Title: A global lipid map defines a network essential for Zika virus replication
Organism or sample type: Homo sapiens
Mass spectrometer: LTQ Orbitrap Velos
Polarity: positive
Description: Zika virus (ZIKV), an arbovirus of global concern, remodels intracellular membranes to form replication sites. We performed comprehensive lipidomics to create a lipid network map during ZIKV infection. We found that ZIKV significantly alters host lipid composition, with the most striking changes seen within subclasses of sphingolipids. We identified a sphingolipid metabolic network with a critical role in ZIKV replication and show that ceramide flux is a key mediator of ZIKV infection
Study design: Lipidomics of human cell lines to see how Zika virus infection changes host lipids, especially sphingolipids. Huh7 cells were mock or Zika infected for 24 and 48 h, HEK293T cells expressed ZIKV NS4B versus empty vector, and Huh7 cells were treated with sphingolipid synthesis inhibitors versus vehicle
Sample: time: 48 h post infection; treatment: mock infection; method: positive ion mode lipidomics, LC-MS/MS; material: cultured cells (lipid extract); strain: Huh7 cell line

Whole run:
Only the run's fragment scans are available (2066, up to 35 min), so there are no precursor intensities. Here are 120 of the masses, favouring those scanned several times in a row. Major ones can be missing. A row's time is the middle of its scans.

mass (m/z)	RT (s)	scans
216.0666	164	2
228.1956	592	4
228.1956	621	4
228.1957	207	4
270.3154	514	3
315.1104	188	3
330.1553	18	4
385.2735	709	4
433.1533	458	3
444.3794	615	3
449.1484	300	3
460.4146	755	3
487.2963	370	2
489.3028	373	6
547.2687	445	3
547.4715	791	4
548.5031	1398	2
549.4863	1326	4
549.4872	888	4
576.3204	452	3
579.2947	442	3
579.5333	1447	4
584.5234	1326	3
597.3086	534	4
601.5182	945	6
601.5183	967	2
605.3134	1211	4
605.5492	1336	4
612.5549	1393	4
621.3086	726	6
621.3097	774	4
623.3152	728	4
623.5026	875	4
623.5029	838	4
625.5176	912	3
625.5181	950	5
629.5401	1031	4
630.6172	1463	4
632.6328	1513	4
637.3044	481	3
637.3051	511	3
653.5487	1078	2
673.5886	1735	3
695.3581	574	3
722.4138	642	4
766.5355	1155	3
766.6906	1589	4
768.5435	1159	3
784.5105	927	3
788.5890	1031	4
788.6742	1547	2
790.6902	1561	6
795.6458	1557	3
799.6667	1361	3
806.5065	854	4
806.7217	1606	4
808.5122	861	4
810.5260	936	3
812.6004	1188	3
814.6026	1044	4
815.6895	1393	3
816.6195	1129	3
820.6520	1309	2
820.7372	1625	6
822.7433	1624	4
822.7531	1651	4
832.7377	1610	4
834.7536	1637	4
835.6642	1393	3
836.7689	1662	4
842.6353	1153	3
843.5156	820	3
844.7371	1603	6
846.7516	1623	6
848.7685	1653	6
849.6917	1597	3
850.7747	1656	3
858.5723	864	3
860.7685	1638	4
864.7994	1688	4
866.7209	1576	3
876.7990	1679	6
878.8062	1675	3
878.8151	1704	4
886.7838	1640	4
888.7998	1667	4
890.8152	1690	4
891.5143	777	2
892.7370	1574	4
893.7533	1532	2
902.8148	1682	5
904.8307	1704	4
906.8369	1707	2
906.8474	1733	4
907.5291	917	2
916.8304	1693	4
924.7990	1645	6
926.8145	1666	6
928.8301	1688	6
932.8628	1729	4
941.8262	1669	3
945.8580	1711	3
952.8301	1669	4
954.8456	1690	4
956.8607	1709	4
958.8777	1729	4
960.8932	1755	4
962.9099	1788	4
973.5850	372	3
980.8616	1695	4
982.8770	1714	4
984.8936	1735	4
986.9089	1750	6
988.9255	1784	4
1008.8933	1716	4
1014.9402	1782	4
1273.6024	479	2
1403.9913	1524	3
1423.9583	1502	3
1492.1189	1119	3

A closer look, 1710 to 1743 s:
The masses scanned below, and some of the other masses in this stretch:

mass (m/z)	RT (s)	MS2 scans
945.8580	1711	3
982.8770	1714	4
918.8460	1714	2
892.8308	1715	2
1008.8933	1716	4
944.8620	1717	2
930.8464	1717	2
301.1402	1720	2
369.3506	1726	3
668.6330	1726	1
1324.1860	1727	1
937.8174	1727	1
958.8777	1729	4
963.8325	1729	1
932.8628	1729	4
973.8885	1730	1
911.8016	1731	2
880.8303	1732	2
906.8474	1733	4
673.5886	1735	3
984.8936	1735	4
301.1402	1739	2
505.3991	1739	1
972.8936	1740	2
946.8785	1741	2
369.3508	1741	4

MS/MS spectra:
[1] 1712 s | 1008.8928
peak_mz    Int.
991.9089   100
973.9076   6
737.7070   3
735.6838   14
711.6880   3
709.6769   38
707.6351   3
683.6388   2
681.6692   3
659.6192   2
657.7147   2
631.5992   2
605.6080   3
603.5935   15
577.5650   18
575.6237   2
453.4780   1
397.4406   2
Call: Tentative composition C65H118NO6+. Some main peaks are unassigned, so the spectrum may be mixed.

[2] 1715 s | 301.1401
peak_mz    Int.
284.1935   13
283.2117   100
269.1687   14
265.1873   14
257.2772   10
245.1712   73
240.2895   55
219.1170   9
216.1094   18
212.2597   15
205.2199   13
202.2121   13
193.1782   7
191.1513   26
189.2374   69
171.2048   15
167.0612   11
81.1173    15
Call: Tentative composition C16H22NaO4+. A better scan would help confirm this.

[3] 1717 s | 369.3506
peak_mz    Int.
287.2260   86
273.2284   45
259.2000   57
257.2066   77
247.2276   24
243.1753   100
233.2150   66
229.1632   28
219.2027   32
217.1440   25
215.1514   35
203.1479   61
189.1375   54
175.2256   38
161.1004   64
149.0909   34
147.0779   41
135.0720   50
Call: Tentative composition C27H45+. A better scan would help confirm this. Some main peaks are unassigned, so the spectrum may be mixed.

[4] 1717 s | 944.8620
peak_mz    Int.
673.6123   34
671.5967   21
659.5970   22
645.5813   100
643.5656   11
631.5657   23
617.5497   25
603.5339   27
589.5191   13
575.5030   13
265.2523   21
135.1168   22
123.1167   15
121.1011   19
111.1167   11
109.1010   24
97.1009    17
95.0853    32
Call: [M+NH4]+ of TG 57:3, C60H110O6 (rule-based lipid annotation).
Peaks:
  673.6123: C44H81O4+
  671.5967: C44H79O4+
  659.5970: C43H79O4+
  645.5813: C42H77O4+
  643.5656: C42H75O4+
  631.5657: C41H75O4+
  617.5497: C40H73O4+
  603.5339: C39H71O4+
  589.5191: C38H69O4+
  575.5030: C37H67O4+
  265.2523: C18H33O+
  135.1168: C10H15+
  123.1167: C9H15+
  121.1011: C9H13+
  111.1167: C8H15+
  109.1010: C8H13+
  97.1009: C7H13+
  95.0853: C7H11+

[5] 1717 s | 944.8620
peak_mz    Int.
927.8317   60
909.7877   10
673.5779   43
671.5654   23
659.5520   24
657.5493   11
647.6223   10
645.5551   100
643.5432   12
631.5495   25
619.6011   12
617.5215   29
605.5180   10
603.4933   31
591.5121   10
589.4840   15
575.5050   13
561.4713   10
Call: Tentative composition C60H114NO6+.

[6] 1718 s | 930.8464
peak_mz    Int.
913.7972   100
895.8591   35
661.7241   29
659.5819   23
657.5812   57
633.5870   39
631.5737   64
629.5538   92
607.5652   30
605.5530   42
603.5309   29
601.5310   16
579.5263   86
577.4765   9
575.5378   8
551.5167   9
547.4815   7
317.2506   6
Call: Ion formula C59H112NO6+; adduct and structure open.

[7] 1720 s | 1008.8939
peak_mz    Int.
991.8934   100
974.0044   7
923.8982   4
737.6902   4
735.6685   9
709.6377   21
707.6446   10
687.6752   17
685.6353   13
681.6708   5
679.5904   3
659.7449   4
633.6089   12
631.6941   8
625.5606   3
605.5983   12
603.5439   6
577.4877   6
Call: Tentative composition C65H118NO6+.
Peaks:
  991.8934: C65H117NO5+•
  709.6377: C47H83NO3+•
  685.6353: C42H85O6+

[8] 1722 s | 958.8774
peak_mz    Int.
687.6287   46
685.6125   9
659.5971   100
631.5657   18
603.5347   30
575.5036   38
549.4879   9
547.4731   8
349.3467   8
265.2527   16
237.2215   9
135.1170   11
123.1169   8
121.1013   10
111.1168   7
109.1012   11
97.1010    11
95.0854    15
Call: [M+NH4]+ of TG 58:3, C61H112O6 (rule-based lipid annotation).
Peaks:
  687.6287: C45H83O4+
  685.6125: C45H81O4+
  659.5971: C43H79O4+
  631.5657: C41H75O4+
  603.5347: C39H71O4+
  575.5036: C37H67O4+
  549.4879: C35H65O4+
  547.4731: C35H63O4+
  349.3467: C24H45O+
  265.2527: C18H33O+
  237.2215: C16H29O+
  135.1170: C10H15+
  123.1169: C9H15+
  121.1013: C9H13+
  111.1168: C8H15+
  109.1012: C8H13+
  97.1010: C7H13+
  95.0854: C7H11+

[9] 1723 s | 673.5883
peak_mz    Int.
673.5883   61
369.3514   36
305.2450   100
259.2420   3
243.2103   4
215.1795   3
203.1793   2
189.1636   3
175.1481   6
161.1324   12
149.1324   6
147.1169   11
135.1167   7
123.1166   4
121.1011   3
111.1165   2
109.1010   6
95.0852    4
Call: Likely formula C45H78O2 ([M+Na]+, ion C45H78NaO2+).
Peaks:
  673.5883: precursor
  369.3514: C27H45+
  305.2450: C18H34NaO2+
  243.2103: C18H27+
  175.1481: C13H19+
  161.1324: C12H17+
  149.1324: C11H17+
  147.1169: C11H15+
  135.1167: C10H15+
  109.1010: C8H13+
  95.0852: C7H11+

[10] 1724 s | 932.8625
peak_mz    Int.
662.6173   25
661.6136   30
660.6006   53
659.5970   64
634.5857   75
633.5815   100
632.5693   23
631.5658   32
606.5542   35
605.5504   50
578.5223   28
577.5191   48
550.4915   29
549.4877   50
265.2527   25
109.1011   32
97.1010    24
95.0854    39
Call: Lipid: TG 56:2 (C59H110O6, [M+NH4]+).
Peaks:
  661.6136: C43H81O4+
  659.5970: C43H79O4+
  633.5815: C41H77O4+
  631.5658: C41H75O4+
  605.5504: C39H73O4+
  577.5191: C37H69O4+
  549.4877: C35H65O4+
  265.2527: C18H33O+
  109.1011: C8H13+
  97.1010: C7H13+
  95.0854: C7H11+

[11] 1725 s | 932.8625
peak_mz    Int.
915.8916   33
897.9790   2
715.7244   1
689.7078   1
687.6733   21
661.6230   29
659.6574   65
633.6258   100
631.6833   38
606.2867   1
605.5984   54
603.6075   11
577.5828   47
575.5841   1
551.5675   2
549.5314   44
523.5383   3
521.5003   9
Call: Tentative composition C59H114NO6+. A better scan would help confirm this.

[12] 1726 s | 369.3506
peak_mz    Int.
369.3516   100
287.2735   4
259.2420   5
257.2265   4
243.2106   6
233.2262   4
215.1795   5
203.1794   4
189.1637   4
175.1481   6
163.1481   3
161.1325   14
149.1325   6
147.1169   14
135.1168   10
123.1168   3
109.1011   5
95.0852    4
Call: Ion formula C27H45+; adduct and structure open.
Peaks:
  369.3516: precursor
  287.2735: C21H35+ loss of C6H10
  259.2420: C19H31+
  257.2265: C19H29+
  243.2106: C18H27+
  233.2262: C17H29+
  215.1795: C16H23+
  203.1794: C15H23+
  189.1637: C14H21+
  175.1481: C13H19+
  163.1481: C12H19+
  161.1325: C12H17+
  149.1325: C11H17+
  147.1169: C11H15+
  135.1168: C10H15+
  123.1168: C9H15+
  109.1011: C8H13+
  95.0852: C7H11+

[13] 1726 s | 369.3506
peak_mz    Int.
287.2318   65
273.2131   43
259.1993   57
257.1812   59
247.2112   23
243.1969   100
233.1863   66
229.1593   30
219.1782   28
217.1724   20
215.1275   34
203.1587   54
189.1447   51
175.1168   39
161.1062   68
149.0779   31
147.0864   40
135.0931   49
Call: Ion formula C27H45+; adduct and structure open. A better scan would help confirm this. Some main peaks are unassigned, so the spectrum may be mixed.

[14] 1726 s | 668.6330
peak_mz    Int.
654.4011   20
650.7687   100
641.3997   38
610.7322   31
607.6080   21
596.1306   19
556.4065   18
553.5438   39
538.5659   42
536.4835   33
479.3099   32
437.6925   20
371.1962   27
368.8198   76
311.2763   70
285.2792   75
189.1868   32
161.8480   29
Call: Ion formula C45H82NO2+; adduct and structure open. A better scan would help confirm this.

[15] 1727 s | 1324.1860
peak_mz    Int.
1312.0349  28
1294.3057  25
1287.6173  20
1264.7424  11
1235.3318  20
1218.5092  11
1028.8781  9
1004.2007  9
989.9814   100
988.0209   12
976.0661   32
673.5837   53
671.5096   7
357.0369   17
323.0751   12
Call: Tentative composition C90H156NaO4+. Another ion of the same compound would help confirm this.

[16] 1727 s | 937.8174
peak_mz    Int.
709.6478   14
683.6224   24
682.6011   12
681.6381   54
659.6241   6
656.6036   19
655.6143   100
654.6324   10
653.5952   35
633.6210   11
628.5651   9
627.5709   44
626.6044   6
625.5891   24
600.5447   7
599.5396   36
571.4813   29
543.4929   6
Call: Appears at about the same time as scan 10, and together they fit one molecule, C59H110O6, as [M+NH4]+ there and [M+Na]+ here. Without that clue: Tentative composition C61H109O6+. Another ion of the same compound would help confirm this.

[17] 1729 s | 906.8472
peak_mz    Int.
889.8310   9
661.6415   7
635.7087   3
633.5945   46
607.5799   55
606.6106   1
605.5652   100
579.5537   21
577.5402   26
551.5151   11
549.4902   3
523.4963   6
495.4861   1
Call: Ion formula C57H112NO6+; adduct and structure open.

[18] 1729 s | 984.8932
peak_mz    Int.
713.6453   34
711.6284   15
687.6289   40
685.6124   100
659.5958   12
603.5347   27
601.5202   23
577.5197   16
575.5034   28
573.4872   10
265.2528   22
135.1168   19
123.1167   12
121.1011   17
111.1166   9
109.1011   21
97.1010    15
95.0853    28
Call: [M+NH4]+ of TG 60:4, C63H114O6 (rule-based lipid annotation).
Peaks:
  713.6453: C47H85O4+
  711.6284: C47H83O4+
  687.6289: C45H83O4+
  685.6124: C45H81O4+
  659.5958: C43H79O4+
  603.5347: C39H71O4+
  601.5202: C39H69O4+
  577.5197: C37H69O4+
  575.5034: C37H67O4+
  573.4872: C37H65O4+
  265.2528: C18H33O+
  135.1168: C10H15+
  123.1167: C9H15+
  121.1011: C9H13+
  111.1166: C8H15+
  109.1011: C8H13+
  97.1010: C7H13+
  95.0853: C7H11+

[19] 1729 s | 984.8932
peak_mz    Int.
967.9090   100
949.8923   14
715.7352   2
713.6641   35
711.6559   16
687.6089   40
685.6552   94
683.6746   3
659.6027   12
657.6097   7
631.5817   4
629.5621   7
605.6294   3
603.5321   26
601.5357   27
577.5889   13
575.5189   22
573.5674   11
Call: Ion formula C63H118NO6+; adduct and structure open.

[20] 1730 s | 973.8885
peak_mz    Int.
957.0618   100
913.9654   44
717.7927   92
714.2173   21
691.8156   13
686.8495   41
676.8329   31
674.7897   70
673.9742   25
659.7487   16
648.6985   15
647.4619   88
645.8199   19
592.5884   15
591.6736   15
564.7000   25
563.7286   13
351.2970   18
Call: Tentative composition C61H117N2O6+. Another ion of the same compound would help confirm this.

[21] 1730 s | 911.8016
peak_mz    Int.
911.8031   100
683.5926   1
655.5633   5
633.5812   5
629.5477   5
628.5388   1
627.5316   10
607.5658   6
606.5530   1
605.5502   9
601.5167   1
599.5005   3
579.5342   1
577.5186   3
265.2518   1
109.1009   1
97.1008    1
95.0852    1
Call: Likely formula C57H108O6 ([M+Na]+, ion C57H108NaO6+).
Peaks:
  911.8031: precursor
  683.5926: C43H80NaO4+
  655.5633: C41H76NaO4+
  627.5316: C39H72NaO4+
  607.5658: C39H75O4+
  605.5502: C39H73O4+
  599.5005: C37H68NaO4+
  265.2518: C18H33O+
  109.1009: C8H13+
  97.1008: C7H13+
  95.0852: C7H11+

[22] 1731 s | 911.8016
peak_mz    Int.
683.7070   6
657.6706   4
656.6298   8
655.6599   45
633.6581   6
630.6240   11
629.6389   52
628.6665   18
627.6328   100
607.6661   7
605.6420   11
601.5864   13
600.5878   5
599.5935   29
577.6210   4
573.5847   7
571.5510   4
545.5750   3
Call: Ion formula C57H108NaO6+; adduct and structure open. A better scan would help confirm this.

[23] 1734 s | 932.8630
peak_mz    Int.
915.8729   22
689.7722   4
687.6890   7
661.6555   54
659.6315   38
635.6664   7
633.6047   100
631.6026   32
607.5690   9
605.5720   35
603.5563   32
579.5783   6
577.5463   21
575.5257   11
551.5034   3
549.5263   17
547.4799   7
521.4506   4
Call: Tentative composition C59H114NO6+.
Peaks:
  659.6315: C44H83O3+
  631.6026: C42H79O3+
  603.5563: C36H75O6+
  575.5257: C34H71O6+

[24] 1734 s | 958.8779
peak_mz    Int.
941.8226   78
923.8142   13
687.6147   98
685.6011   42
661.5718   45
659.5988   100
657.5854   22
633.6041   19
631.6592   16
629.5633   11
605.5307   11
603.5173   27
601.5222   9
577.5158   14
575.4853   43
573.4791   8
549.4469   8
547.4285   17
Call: Ion formula C61H116NO6+; adduct and structure open.

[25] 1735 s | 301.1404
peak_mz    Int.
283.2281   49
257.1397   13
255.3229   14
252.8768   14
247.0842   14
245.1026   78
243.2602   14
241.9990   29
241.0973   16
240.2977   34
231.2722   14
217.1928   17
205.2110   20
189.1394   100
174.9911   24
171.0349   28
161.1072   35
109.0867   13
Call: Tentative composition C16H22NaO4+. A better scan would help confirm this.

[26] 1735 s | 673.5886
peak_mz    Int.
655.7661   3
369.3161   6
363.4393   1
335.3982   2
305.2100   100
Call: Ion formula C45H78NaO2+; adduct and structure open. A better scan would help confirm this. Some main peaks are unassigned, so the spectrum may be mixed.

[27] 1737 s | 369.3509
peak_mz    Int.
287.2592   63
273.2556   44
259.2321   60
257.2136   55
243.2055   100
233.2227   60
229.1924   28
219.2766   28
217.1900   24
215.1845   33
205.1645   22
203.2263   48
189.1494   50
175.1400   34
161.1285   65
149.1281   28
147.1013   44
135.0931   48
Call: Tentative composition C27H45+. A better scan would help confirm this. Some main peaks are unassigned, so the spectrum may be mixed.

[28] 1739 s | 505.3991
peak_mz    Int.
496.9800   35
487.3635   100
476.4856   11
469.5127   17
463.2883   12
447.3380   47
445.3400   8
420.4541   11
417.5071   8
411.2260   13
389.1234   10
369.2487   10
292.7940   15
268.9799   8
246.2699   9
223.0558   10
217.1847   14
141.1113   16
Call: Tentative composition C30H53N2O4+. A better scan would help confirm this.

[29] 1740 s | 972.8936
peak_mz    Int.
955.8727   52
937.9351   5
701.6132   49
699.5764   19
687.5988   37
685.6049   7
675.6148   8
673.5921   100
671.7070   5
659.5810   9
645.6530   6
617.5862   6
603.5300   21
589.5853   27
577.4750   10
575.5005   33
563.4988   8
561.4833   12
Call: Ion formula C62H118NO6+; adduct and structure open.

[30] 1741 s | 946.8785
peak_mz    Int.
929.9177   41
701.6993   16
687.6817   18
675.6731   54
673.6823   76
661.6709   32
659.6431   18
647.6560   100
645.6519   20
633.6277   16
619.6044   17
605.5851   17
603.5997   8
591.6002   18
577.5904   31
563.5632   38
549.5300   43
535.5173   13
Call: Tentative composition C60H116NO6+.
Peaks:
  673.6823: C46H89O2+
  645.6519: C44H85O2+
  619.6044: C41H79O3+
  605.5851: C40H77O3+
  577.5904: C39H77O2+

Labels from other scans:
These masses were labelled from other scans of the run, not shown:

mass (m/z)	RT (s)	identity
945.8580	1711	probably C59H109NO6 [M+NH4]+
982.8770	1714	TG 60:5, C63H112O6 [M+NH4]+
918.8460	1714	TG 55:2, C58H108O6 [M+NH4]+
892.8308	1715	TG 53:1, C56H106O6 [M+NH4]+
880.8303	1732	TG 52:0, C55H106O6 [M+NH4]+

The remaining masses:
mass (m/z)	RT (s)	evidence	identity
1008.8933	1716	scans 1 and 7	tentatively C65H118NO6+ (the spectrum may be mixed)
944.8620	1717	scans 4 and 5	TG 57:3, C60H110O6 [M+NH4]+
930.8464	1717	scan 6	probably C59H112NO6+
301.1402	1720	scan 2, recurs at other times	tentatively C16H22NaO4+ (perhaps background, or a peak's tail)
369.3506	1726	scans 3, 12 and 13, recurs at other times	tentatively C27H45+ (the spectrum may be mixed) (perhaps background, or a peak's tail)
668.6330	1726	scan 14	probably C45H82NO2+
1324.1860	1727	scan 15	tentatively C90H156NaO4+
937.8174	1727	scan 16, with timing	tentatively C61H109O6+, though it may just be [M+Na]+ of the molecule that gives 932.8628 (TG 56:2)
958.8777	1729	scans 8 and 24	TG 58:3, C61H112O6 [M+NH4]+
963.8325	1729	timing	probably [M+Na]+ of the molecule that gives 958.8777 (TG 58:3)
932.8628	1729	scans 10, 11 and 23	TG 56:2, C59H110O6 [M+NH4]+
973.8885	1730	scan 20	tentatively C61H117N2O6+
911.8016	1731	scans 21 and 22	probably C57H108O6 [M+Na]+
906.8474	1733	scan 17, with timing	probably [M+NH4]+ of the molecule that gives 911.8016 (C57H108O6)
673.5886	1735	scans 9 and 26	probably C45H78O2 [M+Na]+
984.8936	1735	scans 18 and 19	TG 60:4, C63H114O6 [M+NH4]+
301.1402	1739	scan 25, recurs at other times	tentatively C16H22NaO4+ (perhaps background, or a peak's tail)
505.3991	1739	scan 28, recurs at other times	tentatively C30H53N2O4+ (perhaps background, or a peak's tail)
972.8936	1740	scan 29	probably C62H118NO6+
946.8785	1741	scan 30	tentatively C60H116NO6+
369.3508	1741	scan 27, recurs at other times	tentatively C27H45+ (the spectrum may be mixed) (perhaps background, or a peak's tail)

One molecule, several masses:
- At 1729 s, 2 masses probably come from one molecule, TG 58:3 (C61H112O6): 958.8777 [M+NH4]+ and 963.8325 [M+Na]+.
- At 1731 s, 2 masses probably come from one molecule, C57H108O6: 911.8016 [M+Na]+ and 906.8474 [M+NH4]+.